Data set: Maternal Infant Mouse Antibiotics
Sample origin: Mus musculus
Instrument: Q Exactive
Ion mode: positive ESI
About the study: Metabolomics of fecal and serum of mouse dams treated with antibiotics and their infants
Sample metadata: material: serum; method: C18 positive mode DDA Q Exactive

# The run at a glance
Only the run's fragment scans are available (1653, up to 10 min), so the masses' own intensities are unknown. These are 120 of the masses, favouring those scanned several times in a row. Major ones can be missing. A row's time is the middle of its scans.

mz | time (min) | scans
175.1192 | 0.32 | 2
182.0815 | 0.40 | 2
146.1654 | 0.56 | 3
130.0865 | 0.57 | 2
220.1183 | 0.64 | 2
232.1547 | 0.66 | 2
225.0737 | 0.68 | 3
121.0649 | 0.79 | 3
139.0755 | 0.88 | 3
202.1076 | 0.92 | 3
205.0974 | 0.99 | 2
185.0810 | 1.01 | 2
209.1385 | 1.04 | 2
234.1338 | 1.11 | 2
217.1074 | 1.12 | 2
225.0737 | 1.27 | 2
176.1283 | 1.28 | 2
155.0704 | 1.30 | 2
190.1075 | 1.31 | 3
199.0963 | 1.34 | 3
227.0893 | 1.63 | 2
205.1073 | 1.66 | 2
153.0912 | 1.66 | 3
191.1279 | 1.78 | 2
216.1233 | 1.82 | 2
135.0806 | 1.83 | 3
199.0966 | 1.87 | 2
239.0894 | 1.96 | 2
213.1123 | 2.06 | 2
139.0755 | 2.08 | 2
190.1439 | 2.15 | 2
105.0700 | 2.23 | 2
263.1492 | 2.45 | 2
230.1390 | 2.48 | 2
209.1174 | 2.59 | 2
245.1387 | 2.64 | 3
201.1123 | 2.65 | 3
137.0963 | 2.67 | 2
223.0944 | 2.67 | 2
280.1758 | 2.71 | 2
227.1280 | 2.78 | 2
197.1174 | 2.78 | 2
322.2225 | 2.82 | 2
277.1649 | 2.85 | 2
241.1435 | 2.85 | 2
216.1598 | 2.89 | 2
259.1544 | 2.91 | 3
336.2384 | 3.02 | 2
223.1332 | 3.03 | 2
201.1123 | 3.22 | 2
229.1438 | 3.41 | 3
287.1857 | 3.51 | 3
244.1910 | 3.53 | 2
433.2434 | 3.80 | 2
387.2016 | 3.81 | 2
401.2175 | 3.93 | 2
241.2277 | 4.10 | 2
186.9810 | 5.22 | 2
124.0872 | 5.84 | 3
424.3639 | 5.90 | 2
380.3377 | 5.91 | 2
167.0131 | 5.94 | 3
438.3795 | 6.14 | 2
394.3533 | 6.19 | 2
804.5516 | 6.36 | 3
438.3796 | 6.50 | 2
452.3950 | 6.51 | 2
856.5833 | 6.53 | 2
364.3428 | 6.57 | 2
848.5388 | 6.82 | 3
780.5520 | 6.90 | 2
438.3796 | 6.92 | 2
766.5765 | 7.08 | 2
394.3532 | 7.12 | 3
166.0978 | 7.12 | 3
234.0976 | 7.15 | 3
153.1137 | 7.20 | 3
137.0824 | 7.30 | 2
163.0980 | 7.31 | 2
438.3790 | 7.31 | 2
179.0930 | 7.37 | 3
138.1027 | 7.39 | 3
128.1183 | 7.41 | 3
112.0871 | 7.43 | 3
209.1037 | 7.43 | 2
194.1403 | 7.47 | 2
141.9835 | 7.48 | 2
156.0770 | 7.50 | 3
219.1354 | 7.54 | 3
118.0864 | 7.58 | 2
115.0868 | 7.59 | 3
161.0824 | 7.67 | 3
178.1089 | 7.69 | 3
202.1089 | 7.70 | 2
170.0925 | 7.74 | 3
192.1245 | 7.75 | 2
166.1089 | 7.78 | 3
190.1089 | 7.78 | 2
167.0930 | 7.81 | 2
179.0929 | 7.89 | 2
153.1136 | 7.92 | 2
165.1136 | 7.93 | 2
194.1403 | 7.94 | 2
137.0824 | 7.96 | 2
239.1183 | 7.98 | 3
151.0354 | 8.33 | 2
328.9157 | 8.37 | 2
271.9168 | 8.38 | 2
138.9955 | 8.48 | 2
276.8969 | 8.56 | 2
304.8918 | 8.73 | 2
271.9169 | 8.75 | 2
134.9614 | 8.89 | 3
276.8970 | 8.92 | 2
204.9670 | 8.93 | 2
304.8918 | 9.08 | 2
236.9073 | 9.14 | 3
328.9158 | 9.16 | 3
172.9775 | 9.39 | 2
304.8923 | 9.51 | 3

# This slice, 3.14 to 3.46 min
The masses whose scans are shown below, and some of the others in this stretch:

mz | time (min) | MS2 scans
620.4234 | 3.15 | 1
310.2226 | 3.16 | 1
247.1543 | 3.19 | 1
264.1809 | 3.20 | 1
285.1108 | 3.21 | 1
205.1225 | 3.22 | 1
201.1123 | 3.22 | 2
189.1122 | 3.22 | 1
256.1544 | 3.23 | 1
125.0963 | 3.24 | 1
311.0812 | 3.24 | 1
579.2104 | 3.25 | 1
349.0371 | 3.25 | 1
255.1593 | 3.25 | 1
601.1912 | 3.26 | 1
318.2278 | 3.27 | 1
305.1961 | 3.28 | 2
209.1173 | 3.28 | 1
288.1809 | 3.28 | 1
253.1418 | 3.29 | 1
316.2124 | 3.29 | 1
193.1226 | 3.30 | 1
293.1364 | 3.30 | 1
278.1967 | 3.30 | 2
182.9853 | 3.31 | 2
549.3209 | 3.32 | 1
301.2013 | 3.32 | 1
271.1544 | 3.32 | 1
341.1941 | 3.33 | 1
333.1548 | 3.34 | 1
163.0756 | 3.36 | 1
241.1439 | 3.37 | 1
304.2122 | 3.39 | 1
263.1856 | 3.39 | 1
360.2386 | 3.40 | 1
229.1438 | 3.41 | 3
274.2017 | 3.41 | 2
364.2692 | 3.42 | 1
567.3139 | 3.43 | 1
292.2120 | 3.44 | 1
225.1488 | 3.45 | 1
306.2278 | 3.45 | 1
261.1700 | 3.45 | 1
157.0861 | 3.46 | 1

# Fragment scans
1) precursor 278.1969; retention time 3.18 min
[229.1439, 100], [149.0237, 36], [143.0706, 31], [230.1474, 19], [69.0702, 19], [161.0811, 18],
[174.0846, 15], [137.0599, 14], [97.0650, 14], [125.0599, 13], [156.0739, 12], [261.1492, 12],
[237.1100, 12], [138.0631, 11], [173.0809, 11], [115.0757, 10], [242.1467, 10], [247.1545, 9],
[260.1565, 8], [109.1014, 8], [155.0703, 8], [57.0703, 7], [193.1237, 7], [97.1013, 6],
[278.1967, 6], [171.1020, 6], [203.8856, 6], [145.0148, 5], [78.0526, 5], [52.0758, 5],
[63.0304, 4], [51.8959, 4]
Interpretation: C13H28NO5+; most likely C13H24O5 as [M+NH4]+. No structure assigned. This scan alone may not settle the call. Estimated probability 0.89.
Peak formulas, by exact mass: m/z 57.0703 C4H9+; m/z 69.0702 C5H9+; m/z 97.0650 C6H9O+; m/z 97.1013 C7H13+; m/z 109.1014 C8H13+; m/z 115.0757 C6H11O2+; m/z 125.0599 C7H9O2+; m/z 137.0599 C8H9O2+; m/z 143.0706 C7H11O3+; m/z 161.0811 C7H13O4+; m/z 229.1439 C12H21O4+; m/z 247.1545 C12H23O5+; m/z 278.1967 precursor

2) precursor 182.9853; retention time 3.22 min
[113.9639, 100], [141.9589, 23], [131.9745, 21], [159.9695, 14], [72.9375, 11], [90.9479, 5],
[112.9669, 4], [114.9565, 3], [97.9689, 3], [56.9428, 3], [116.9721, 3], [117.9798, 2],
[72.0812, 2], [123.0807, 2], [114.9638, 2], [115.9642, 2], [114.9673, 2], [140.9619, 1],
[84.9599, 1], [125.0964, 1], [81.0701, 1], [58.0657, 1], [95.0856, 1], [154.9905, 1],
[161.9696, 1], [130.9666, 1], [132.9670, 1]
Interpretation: Reads as inorganic or metal-containing ion. Estimated probability 0.80.

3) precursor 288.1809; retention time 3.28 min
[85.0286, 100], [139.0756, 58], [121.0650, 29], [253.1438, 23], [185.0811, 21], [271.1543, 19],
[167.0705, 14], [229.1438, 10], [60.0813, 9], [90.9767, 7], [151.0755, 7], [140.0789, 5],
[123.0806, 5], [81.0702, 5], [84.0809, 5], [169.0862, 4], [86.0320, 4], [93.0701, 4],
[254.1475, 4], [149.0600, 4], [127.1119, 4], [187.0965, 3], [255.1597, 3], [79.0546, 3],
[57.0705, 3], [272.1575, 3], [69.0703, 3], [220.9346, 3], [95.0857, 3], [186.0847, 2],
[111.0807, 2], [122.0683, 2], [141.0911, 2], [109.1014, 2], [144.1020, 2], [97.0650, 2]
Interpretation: Lipid: CAR 7:1;O (C14H25NO5, [M+H]+). Only the carbons, unsaturation and extra oxygens of the chain are known.
Peak formulas, by exact mass: m/z 60.0813 C3H10N+; m/z 81.0702 C6H9+; m/z 84.0809 C5H10N+; m/z 85.0286 C4H5O2+; m/z 93.0701 C7H9+; m/z 121.0650 C8H9O+; m/z 123.0806 C8H11O+; m/z 139.0756 C8H11O2+; m/z 151.0755 C9H11O2+; m/z 169.0862 C9H13O3+; m/z 185.0811 C9H13O4+; m/z 229.1438 C12H21O4+; m/z 253.1438 C14H21O4+; m/z 271.1543 C14H23O5+

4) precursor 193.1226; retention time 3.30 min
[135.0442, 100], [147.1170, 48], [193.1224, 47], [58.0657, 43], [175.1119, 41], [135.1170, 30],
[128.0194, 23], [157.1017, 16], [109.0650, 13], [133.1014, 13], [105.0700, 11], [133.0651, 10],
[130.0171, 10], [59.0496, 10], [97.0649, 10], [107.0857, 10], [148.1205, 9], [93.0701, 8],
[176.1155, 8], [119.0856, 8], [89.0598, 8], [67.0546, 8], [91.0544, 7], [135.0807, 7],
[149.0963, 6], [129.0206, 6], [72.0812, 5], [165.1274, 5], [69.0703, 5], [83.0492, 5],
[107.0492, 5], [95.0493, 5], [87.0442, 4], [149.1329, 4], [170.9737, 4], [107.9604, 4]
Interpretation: C12H17O2+; most likely C12H16O2 as [M+H]+. No structure assigned. Estimated probability 0.86.
Peak formulas, by exact mass: m/z 59.0496 C3H7O+; m/z 67.0546 C5H7+; m/z 69.0703 C5H9+; m/z 83.0492 C5H7O+; m/z 87.0442 C4H7O2+; m/z 91.0544 C7H7+; m/z 93.0701 C7H9+; m/z 95.0493 C6H7O+; m/z 97.0649 C6H9O+; m/z 105.0700 C8H9+; m/z 107.0492 C7H7O+; m/z 107.0857 C8H11+; m/z 109.0650 C7H9O+; m/z 119.0856 C9H11+; m/z 133.0651 C9H9O+; m/z 133.1014 C10H13+; m/z 135.0442 C8H7O2+; m/z 135.0807 C9H11O+; m/z 135.1170 C10H15+; m/z 147.1170 C11H15+; m/z 149.0963 C10H13O+; m/z 149.1329 C11H17+; m/z 157.1017 C12H13+; m/z 165.1274 C11H17O+; m/z 175.1119 C12H15O+; m/z 193.1224 precursor

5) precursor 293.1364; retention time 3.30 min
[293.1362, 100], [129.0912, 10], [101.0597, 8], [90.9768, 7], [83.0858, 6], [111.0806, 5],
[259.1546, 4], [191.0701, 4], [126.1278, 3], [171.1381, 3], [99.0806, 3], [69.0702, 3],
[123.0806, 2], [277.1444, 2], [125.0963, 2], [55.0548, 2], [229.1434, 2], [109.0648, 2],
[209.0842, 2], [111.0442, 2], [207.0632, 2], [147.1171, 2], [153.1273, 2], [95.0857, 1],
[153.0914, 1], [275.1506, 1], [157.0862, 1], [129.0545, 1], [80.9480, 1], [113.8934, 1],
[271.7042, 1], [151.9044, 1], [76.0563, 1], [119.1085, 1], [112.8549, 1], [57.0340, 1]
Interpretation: C14H22NaO5+; most likely C14H22O5 as [M+Na]+. No structure assigned. Another ion of the same compound would help confirm this. Estimated probability 0.90.
Peak formulas, by exact mass: m/z 55.0548 C4H7+; m/z 57.0340 C3H5O+; m/z 69.0702 C5H9+; m/z 83.0858 C6H11+; m/z 95.0857 C7H11+; m/z 99.0806 C6H11O+; m/z 101.0597 C5H9O2+; m/z 109.0648 C7H9O+; m/z 111.0442 C6H7O2+; m/z 111.0806 C7H11O+; m/z 123.0806 C8H11O+; m/z 125.0963 C8H13O+; m/z 129.0545 C6H9O3+; m/z 129.0912 C7H13O2+; m/z 147.1171 C11H15+; m/z 153.0914 C9H13O2+; m/z 153.1273 C10H17O+; m/z 157.0862 C8H13O3+; m/z 171.1381 C10H19O2+; m/z 191.0701 C11H11O3+; m/z 207.0632 C9H12NaO4+; m/z 229.1434 C12H21O4+; m/z 293.1362 precursor

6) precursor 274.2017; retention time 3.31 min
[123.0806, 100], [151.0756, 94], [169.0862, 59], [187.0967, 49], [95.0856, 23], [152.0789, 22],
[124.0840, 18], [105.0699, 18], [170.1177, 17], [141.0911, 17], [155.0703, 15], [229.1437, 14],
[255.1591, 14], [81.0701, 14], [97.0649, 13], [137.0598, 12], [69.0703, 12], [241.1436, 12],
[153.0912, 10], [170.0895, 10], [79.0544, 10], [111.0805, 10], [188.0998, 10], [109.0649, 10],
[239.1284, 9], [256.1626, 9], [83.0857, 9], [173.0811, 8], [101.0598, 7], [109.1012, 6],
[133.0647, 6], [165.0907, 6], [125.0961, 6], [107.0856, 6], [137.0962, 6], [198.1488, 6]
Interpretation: C14H28NO4+; most likely C14H24O4 as [M+NH4]+. No structure assigned. Estimated probability 0.92.
Peak formulas, by exact mass: m/z 69.0703 C5H9+; m/z 79.0544 C6H7+; m/z 81.0701 C6H9+; m/z 83.0857 C6H11+; m/z 95.0856 C7H11+; m/z 97.0649 C6H9O+; m/z 101.0598 C5H9O2+; m/z 105.0699 C8H9+; m/z 107.0856 C8H11+; m/z 109.0649 C7H9O+; m/z 109.1012 C8H13+; m/z 111.0805 C7H11O+; m/z 123.0806 C8H11O+; m/z 125.0961 C8H13O+; m/z 133.0647 C9H9O+; m/z 137.0598 C8H9O2+; m/z 137.0962 C9H13O+; m/z 141.0911 C8H13O2+; m/z 170.1177 C9H16NO2+; m/z 173.0811 C8H13O4+; m/z 187.0967 C9H15O4+; m/z 198.1488 C11H20NO2+; m/z 229.1437 C12H21O4+

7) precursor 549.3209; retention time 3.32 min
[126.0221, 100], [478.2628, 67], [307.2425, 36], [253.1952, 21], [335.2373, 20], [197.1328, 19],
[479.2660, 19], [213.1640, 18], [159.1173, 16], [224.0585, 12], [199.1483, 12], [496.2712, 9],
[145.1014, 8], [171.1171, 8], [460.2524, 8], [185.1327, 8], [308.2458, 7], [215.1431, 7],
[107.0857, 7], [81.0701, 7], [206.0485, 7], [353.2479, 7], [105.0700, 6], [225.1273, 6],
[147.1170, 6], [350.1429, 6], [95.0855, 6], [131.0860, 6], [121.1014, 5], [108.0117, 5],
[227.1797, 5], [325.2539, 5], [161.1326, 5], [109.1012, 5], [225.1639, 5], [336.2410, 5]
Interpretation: C26H49N2O8S+; most likely C26H45NO8S as [M+NH4]+. No structure assigned. Estimated probability 0.72. Class: Steroids and steroid derivatives.
Peak formulas, by exact mass: m/z 81.0701 C6H9+; m/z 95.0855 C7H11+; m/z 105.0700 C8H9+; m/z 107.0857 C8H11+; m/z 108.0117 C2H6NO2S+; m/z 109.1012 C8H13+; m/z 121.1014 C9H13+; m/z 126.0221 C2H8NO3S+; m/z 131.0860 C10H11+; m/z 145.1014 C11H13+; m/z 147.1170 C11H15+; m/z 159.1173 C12H15+; m/z 161.1326 C12H17+; m/z 171.1171 C13H15+; m/z 185.1327 C14H17+; m/z 197.1328 C15H17+; m/z 199.1483 C15H19+; m/z 206.0485 C7H12NO4S+; m/z 213.1640 C16H21+; m/z 215.1431 C15H19O+; m/z 224.0585 C7H14NO5S+; m/z 225.1639 C17H21+; m/z 227.1797 C17H23+; m/z 253.1952 C19H25+; m/z 325.2539 C23H33O+; m/z 460.2524 C26H38NO4S+; m/z 478.2628 C26H40NO5S+
Chance of each structure for C26H45NO8S [M+NH4]+: CC(CC(O)C(=O)NCCS(=O)(=O)O)C1CCC2C3C(O)CC4CC(O)CCC4(C)C3CC(O)C12C 0.11; CC(CC(O)C(=O)NCCS(=O)(=O)O)C1CC(O)C2C3C(O)CC4CC(O)CCC4(C)C3CCC12C 0.03; something else 0.86

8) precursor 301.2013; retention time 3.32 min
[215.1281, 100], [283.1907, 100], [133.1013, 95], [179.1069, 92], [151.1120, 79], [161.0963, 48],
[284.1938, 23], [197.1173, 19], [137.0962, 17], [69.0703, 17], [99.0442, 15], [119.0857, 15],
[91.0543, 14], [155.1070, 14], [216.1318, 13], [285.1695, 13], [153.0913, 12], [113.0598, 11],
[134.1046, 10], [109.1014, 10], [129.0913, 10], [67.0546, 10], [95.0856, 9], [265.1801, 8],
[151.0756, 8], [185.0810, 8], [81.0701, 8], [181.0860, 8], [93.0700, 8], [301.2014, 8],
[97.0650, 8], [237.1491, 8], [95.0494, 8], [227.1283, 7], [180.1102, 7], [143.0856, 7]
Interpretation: C16H29O5+; most likely C16H28O5 as [M+H]+. No structure assigned. Estimated probability 0.84.
Peak formulas, by exact mass: m/z 67.0546 C5H7+; m/z 69.0703 C5H9+; m/z 81.0701 C6H9+; m/z 91.0543 C7H7+; m/z 93.0700 C7H9+; m/z 95.0494 C6H7O+; m/z 95.0856 C7H11+; m/z 97.0650 C6H9O+; m/z 99.0442 C5H7O2+; m/z 109.1014 C8H13+; m/z 113.0598 C6H9O2+; m/z 119.0857 C9H11+; m/z 129.0913 C7H13O2+; m/z 133.1013 C10H13+; m/z 137.0962 C9H13O+; m/z 143.0856 C11H11+; m/z 151.0756 C9H11O2+; m/z 151.1120 C10H15O+; m/z 153.0913 C9H13O2+; m/z 155.1070 C9H15O2+; m/z 161.0963 C11H13O+; m/z 185.0810 C9H13O4+; m/z 197.1173 C11H17O3+; m/z 215.1281 C11H19O4+; m/z 227.1283 C12H19O4+; m/z 237.1491 C14H21O3+; m/z 265.1801 C16H25O3+; m/z 283.1907 C16H27O4+; m/z 285.1695 C15H25O5+; m/z 301.2014 precursor

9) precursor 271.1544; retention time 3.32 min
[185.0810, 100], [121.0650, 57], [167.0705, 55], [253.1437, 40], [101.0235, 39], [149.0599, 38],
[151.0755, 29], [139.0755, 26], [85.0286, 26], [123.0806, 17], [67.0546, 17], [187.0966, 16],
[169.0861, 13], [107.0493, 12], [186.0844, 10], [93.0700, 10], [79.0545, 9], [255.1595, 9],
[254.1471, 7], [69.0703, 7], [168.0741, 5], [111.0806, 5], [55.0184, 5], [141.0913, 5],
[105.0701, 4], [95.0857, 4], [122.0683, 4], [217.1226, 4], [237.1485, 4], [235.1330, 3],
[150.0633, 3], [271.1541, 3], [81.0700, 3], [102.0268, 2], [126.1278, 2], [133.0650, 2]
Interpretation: Elutes with scan 3, and together they fit one molecule, C14H25NO5, as [M+H]+ there and [M+H-NH3]+ here. That would make the ion C14H23O5+.
Peak formulas, by exact mass: m/z 55.0184 C3H3O+; m/z 67.0546 C5H7+; m/z 69.0703 C5H9+; m/z 79.0545 C6H7+; m/z 85.0286 C4H5O2+; m/z 93.0700 C7H9+; m/z 95.0857 C7H11+; m/z 101.0235 C4H5O3+; m/z 105.0701 C8H9+; m/z 107.0493 C7H7O+; m/z 111.0806 C7H11O+; m/z 121.0650 C8H9O+; m/z 123.0806 C8H11O+; m/z 139.0755 C8H11O2+; m/z 141.0913 C8H13O2+; m/z 149.0599 C9H9O2+; m/z 151.0755 C9H11O2+; m/z 167.0705 C9H11O3+; m/z 169.0861 C9H13O3+; m/z 185.0810 C9H13O4+; m/z 187.0966 C9H15O4+; m/z 253.1437 C14H21O4+; m/z 271.1541 precursor

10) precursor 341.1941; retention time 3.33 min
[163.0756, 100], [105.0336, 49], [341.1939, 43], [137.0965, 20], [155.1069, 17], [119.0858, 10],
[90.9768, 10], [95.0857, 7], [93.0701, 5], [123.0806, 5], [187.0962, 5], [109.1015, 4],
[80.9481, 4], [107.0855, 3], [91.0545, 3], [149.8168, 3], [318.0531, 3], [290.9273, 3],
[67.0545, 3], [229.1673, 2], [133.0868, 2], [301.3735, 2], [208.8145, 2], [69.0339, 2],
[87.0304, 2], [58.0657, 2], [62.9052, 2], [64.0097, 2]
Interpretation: C16H30NaO6+; most likely C16H30O6 as [M+Na]+. No structure assigned. Another ion of the same compound would help confirm this. Estimated probability 0.85.
Peak formulas, by exact mass: m/z 93.0701 C7H9+; m/z 95.0857 C7H11+; m/z 105.0336 C7H5O+; m/z 109.1015 C8H13+; m/z 119.0858 C9H11+; m/z 123.0806 C8H11O+; m/z 137.0965 C9H13O+; m/z 155.1069 C9H15O2+; m/z 163.0756 C10H11O2+; m/z 187.0962 C9H15O4+; m/z 341.1939 precursor

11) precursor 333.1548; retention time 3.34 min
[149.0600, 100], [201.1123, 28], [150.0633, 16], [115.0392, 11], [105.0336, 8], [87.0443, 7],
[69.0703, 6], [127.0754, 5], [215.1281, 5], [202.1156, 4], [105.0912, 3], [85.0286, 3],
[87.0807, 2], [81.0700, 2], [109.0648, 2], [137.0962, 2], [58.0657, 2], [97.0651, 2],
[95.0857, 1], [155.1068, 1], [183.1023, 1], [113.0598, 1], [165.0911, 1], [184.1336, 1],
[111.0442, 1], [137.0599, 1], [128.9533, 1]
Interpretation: Best ion formula, uncertain: C15H25O8+. Another ion of the same compound would help confirm this. Estimated probability 0.86.
Peak formulas, by exact mass: m/z 69.0703 C5H9+; m/z 87.0443 C4H7O2+; m/z 105.0336 C7H5O+; m/z 115.0392 C5H7O3+; m/z 127.0754 C7H11O2+; m/z 149.0600 C9H9O2+; m/z 201.1123 C10H17O4+; m/z 215.1281 C11H19O4+

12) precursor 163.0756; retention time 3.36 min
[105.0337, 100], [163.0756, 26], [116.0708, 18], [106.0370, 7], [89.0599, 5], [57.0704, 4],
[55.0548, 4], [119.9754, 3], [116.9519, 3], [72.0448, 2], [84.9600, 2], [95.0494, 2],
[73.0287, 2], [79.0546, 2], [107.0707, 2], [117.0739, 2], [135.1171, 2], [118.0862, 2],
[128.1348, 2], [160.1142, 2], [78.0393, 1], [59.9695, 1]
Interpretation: The ion is C10H11O2+. This scan alone may not settle the call. Estimated probability 0.95.
Peak formulas, by exact mass: m/z 105.0337 C7H5O+; m/z 163.0756 precursor
Chance of each structure for C10H10O2 [M+H]+: Benzoylacetone, CC(=O)CC(=O)c1ccccc1 0.35; Allyl benzoate, C=CCOC(=O)c1ccccc1 0.16; something else 0.49

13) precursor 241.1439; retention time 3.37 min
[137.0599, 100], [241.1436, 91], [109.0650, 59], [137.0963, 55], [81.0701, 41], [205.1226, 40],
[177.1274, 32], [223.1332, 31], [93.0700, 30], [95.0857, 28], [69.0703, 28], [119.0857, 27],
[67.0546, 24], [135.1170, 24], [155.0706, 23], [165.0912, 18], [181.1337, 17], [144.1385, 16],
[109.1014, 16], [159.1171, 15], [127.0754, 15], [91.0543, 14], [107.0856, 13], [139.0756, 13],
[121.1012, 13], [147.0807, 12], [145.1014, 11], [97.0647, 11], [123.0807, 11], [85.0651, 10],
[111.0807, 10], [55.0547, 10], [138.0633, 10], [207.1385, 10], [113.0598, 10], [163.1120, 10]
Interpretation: C13H21O4+; most likely C13H20O4 as [M+H]+. No structure assigned. Estimated probability 0.80.
Peak formulas, by exact mass: m/z 55.0547 C4H7+; m/z 67.0546 C5H7+; m/z 69.0703 C5H9+; m/z 81.0701 C6H9+; m/z 85.0651 C5H9O+; m/z 91.0543 C7H7+; m/z 93.0700 C7H9+; m/z 95.0857 C7H11+; m/z 97.0647 C6H9O+; m/z 107.0856 C8H11+; m/z 109.0650 C7H9O+; m/z 109.1014 C8H13+; m/z 111.0807 C7H11O+; m/z 113.0598 C6H9O2+; m/z 119.0857 C9H11+; m/z 121.1012 C9H13+; m/z 123.0807 C8H11O+; m/z 127.0754 C7H11O2+; m/z 135.1170 C10H15+; m/z 137.0599 C8H9O2+; m/z 137.0963 C9H13O+; m/z 139.0756 C8H11O2+; m/z 145.1014 C11H13+; m/z 147.0807 C10H11O+; m/z 155.0706 C8H11O3+; m/z 159.1171 C12H15+; m/z 163.1120 C11H15O+; m/z 165.0912 C10H13O2+; m/z 177.1274 C12H17O+; m/z 205.1226 C13H17O2+; m/z 223.1332 C13H19O3+; m/z 241.1436 precursor

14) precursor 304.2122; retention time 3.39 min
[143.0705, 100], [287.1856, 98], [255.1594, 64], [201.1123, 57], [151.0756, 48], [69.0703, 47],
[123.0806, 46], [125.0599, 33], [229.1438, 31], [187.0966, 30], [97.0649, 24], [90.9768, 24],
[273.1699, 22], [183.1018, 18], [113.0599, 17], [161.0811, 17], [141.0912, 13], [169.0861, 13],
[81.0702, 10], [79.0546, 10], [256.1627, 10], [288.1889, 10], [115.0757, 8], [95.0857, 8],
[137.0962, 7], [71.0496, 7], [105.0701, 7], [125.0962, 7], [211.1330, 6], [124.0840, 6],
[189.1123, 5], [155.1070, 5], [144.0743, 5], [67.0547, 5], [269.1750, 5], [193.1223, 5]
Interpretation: The ion is C15H30NO5+. Estimated probability 0.98.
Peak formulas, by exact mass: m/z 67.0547 C5H7+; m/z 69.0703 C5H9+; m/z 71.0496 C4H7O+; m/z 79.0546 C6H7+; m/z 81.0702 C6H9+; m/z 95.0857 C7H11+; m/z 97.0649 C6H9O+; m/z 105.0701 C8H9+; m/z 113.0599 C6H9O2+; m/z 115.0757 C6H11O2+; m/z 123.0806 C8H11O+; m/z 125.0599 C7H9O2+; m/z 125.0962 C8H13O+; m/z 137.0962 C9H13O+; m/z 141.0912 C8H13O2+; m/z 143.0705 C7H11O3+; m/z 151.0756 C9H11O2+; m/z 155.1070 C9H15O2+; m/z 161.0811 C7H13O4+; m/z 187.0966 C9H15O4+; m/z 189.1123 C9H17O4+; m/z 193.1223 C12H17O2+; m/z 201.1123 C10H17O4+; m/z 211.1330 C12H19O3+; m/z 229.1438 C12H21O4+; m/z 255.1594 C14H23O4+; m/z 269.1750 C15H25O4+; m/z 273.1699 C14H25O5+; m/z 287.1856 C15H27O5+

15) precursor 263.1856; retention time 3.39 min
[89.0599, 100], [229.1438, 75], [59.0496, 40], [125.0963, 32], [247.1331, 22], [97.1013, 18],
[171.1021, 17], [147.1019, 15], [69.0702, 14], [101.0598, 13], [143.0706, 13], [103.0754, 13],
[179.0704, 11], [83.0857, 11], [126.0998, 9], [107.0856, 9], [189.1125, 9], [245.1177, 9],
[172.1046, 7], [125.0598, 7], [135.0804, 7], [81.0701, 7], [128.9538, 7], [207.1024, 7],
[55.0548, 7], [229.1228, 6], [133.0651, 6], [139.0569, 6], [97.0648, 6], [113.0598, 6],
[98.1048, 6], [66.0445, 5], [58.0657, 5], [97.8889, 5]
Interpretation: C13H27O5+; most likely C13H26O5 as [M+H]+. No structure assigned. Estimated probability 0.81.
Peak formulas, by exact mass: m/z 55.0548 C4H7+; m/z 59.0496 C3H7O+; m/z 69.0702 C5H9+; m/z 81.0701 C6H9+; m/z 83.0857 C6H11+; m/z 89.0599 C4H9O2+; m/z 97.0648 C6H9O+; m/z 97.1013 C7H13+; m/z 101.0598 C5H9O2+; m/z 103.0754 C5H11O2+; m/z 107.0856 C8H11+; m/z 113.0598 C6H9O2+; m/z 125.0598 C7H9O2+; m/z 125.0963 C8H13O+; m/z 133.0651 C9H9O+; m/z 135.0804 C9H11O+; m/z 143.0706 C7H11O3+; m/z 147.1019 C7H15O3+; m/z 189.1125 C9H17O4+; m/z 229.1438 C12H21O4+
Chance of each structure for C13H26O5 [M+H]+: 8-[2-(2-methoxyethoxy)ethoxy]octanoic acid, COCCOCCOCCCCCCCC(=O)O 0.31; something else 0.69

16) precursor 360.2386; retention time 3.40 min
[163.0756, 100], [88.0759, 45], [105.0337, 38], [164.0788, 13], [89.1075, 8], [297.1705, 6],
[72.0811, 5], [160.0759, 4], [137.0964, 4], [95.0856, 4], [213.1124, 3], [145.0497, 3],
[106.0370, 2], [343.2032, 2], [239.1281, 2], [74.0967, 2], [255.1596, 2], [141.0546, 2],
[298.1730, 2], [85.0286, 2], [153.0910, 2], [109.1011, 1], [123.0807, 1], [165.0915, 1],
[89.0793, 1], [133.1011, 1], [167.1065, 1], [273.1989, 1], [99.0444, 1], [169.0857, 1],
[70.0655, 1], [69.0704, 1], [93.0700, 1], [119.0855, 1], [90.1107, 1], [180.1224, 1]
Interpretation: Best ion formula, uncertain: C18H34NO6+. Another ion of the same compound would help confirm this. Estimated probability 0.55.
Peak formulas, by exact mass: m/z 72.0811 C4H10N+; m/z 88.0759 C4H10NO+; m/z 105.0337 C7H5O+; m/z 160.0759 C10H10NO+; m/z 163.0756 C10H11O2+; m/z 297.1705 C16H25O5+

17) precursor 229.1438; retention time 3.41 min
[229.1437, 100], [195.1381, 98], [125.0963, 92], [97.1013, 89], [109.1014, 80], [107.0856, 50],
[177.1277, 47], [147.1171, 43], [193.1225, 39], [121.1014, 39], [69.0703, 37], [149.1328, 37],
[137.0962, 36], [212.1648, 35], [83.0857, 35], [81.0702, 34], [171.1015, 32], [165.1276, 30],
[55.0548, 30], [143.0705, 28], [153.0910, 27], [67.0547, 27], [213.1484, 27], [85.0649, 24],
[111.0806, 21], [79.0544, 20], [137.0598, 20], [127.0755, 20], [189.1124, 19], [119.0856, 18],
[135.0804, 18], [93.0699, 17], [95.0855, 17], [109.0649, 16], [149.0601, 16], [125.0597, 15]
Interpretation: The ion is C12H21O4+. Estimated probability 1.00.
Peak formulas, by exact mass: m/z 55.0548 C4H7+; m/z 67.0547 C5H7+; m/z 69.0703 C5H9+; m/z 79.0544 C6H7+; m/z 81.0702 C6H9+; m/z 83.0857 C6H11+; m/z 85.0649 C5H9O+; m/z 93.0699 C7H9+; m/z 95.0855 C7H11+; m/z 97.1013 C7H13+; m/z 107.0856 C8H11+; m/z 109.0649 C7H9O+; m/z 109.1014 C8H13+; m/z 111.0806 C7H11O+; m/z 119.0856 C9H11+; m/z 121.1014 C9H13+; m/z 125.0597 C7H9O2+; m/z 125.0963 C8H13O+; m/z 127.0755 C7H11O2+; m/z 135.0804 C9H11O+; m/z 137.0962 C9H13O+; m/z 143.0705 C7H11O3+; m/z 147.1171 C11H15+; m/z 149.0601 C9H9O2+; m/z 149.1328 C11H17+; m/z 153.0910 C9H13O2+; m/z 165.1276 C11H17O+; m/z 171.1015 C9H15O3+; m/z 189.1124 C9H17O4+; m/z 193.1225 C12H17O2+; m/z 229.1437 precursor

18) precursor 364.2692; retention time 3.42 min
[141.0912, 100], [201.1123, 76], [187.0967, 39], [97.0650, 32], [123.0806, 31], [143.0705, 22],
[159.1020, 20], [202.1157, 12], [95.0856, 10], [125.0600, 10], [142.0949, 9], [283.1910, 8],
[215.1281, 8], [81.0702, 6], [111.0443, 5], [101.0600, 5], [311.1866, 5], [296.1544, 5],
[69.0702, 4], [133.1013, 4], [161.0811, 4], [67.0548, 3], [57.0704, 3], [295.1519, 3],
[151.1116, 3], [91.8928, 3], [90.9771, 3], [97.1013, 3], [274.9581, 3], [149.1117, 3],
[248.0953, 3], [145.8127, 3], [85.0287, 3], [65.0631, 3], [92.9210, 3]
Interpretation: Best ion formula, uncertain: C18H38NO6+. This scan alone may not settle the call. Estimated probability 0.67.
Peak formulas, by exact mass: m/z 69.0702 C5H9+; m/z 81.0702 C6H9+; m/z 95.0856 C7H11+; m/z 97.0650 C6H9O+; m/z 101.0600 C5H9O2+; m/z 111.0443 C6H7O2+; m/z 123.0806 C8H11O+; m/z 125.0600 C7H9O2+; m/z 133.1013 C10H13+; m/z 141.0912 C8H13O2+; m/z 143.0705 C7H11O3+; m/z 159.1020 C8H15O3+; m/z 161.0811 C7H13O4+; m/z 187.0967 C9H15O4+; m/z 283.1910 C16H27O4+

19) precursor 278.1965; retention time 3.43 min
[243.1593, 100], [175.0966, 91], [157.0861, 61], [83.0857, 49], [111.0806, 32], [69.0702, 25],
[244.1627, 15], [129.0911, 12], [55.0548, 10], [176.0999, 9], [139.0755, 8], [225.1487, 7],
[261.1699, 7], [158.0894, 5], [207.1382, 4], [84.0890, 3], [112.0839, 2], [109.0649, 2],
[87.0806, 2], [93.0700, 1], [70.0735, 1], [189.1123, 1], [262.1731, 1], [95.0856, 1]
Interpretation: C13H28NO5+; most likely C13H24O5 as [M+NH4]+. No structure assigned. Estimated probability 1.00. Class: Hydroxy acids and derivatives.
Peak formulas, by exact mass: m/z 55.0548 C4H7+; m/z 69.0702 C5H9+; m/z 83.0857 C6H11+; m/z 111.0806 C7H11O+; m/z 129.0911 C7H13O2+; m/z 139.0755 C8H11O2+; m/z 175.0966 C8H15O4+; m/z 207.1382 C13H19O2+; m/z 225.1487 C13H21O3+; m/z 243.1593 C13H23O4+; m/z 261.1699 C13H25O5+
Chance of each structure for C13H24O5 [M+NH4]+: CC(C)(CO)COC(=O)CCCCCCC(=O)O (in silico) 0.17; 8-(5-hydroxypentoxy)-8-oxooctanoic acid, O=C(O)CCCCCCC(=O)OCCCCCO 0.08; something else 0.75

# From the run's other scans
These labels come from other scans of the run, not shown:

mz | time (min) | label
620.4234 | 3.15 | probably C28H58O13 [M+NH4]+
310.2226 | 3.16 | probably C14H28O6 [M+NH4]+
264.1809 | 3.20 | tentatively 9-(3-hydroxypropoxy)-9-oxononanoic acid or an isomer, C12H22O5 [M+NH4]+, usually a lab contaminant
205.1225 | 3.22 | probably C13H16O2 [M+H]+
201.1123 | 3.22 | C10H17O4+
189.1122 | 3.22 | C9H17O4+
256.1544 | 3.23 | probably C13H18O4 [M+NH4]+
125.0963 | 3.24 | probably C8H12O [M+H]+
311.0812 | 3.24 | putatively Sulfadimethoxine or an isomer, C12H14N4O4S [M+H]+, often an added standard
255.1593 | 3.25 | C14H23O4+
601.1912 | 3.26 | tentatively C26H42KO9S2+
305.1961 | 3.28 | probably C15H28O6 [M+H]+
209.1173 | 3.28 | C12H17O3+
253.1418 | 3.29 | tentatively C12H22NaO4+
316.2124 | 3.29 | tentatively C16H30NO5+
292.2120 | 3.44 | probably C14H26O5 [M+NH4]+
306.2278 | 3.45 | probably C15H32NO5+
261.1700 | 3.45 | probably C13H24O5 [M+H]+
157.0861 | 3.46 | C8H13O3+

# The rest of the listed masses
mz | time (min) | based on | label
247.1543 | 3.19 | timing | probably [M+H]+ of the molecule that gives 264.1809 (tentatively 9-(3-hydroxypropoxy)-9-oxononanoic acid or an isomer), usually a lab contaminant
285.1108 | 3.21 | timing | probably [M+K]+ of the molecule that gives 264.1809 (tentatively 9-(3-hydroxypropoxy)-9-oxononanoic acid or an isomer), usually a lab contaminant
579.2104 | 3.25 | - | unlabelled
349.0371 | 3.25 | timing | probably [M+K]+ of the molecule that gives 311.0812 (putatively Sulfadimethoxine or an isomer), often an added standard
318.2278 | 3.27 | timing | probably [M+NH4]+ of the molecule that gives 301.2013 (C16H28O5)
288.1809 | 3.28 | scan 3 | CAR 7:1;O, C14H25NO5 [M+H]+
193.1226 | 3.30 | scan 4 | probably C12H16O2 [M+H]+
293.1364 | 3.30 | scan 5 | probably C14H22O5 [M+Na]+
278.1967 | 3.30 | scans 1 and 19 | probably C13H24O5 [M+NH4]+
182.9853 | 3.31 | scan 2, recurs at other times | probably an inorganic or metal-containing ion (perhaps background, or a peak's tail)
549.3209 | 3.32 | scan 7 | probably C26H45NO8S [M+NH4]+
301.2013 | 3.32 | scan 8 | probably C16H28O5 [M+H]+
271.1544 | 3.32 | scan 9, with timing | probably [M+H-NH3]+ of the molecule that gives 288.1809 (CAR 7:1;O)
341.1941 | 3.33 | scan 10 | probably C16H30O6 [M+Na]+
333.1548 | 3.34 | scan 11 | tentatively C15H25O8+
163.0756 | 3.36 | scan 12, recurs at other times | probably C10H11O2+ (perhaps background, or a peak's tail)
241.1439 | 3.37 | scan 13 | probably C13H20O4 [M+H]+
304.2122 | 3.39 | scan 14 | C15H30NO5+
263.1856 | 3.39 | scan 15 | probably C13H26O5 [M+H]+
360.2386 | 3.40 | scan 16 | tentatively C18H34NO6+
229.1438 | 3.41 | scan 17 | C12H21O4+
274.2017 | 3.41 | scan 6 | probably C14H24O4 [M+NH4]+
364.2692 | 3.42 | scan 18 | tentatively C18H38NO6+
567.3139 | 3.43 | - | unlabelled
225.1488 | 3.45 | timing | probably [M+H-2H2O]+ of the molecule that gives 261.1700 (C13H24O5)

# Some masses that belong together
- At 3.20 min, 3 masses probably come from one molecule, tentatively 9-(3-hydroxypropoxy)-9-oxononanoic acid or an isomer (C12H22O5), usually a lab contaminant: 264.1809 [M+NH4]+, 247.1543 [M+H]+ and 285.1108 [M+K]+.
- At 3.24 min, 2 masses probably come from one molecule, putatively Sulfadimethoxine or an isomer (C12H14N4O4S), often an added standard: 311.0812 [M+H]+ and 349.0371 [M+K]+.
- At 3.28 min, 2 masses probably come from one molecule, CAR 7:1;O (C14H25NO5): 288.1809 [M+H]+ and 271.1544 [M+H-NH3]+.
- At 3.32 min, 2 masses probably come from one molecule, C16H28O5: 301.2013 [M+H]+ and 318.2278 [M+NH4]+.
- At 3.45 min, 2 masses probably come from one molecule, C13H24O5: 261.1700 [M+H]+ and 225.1488 [M+H-2H2O]+.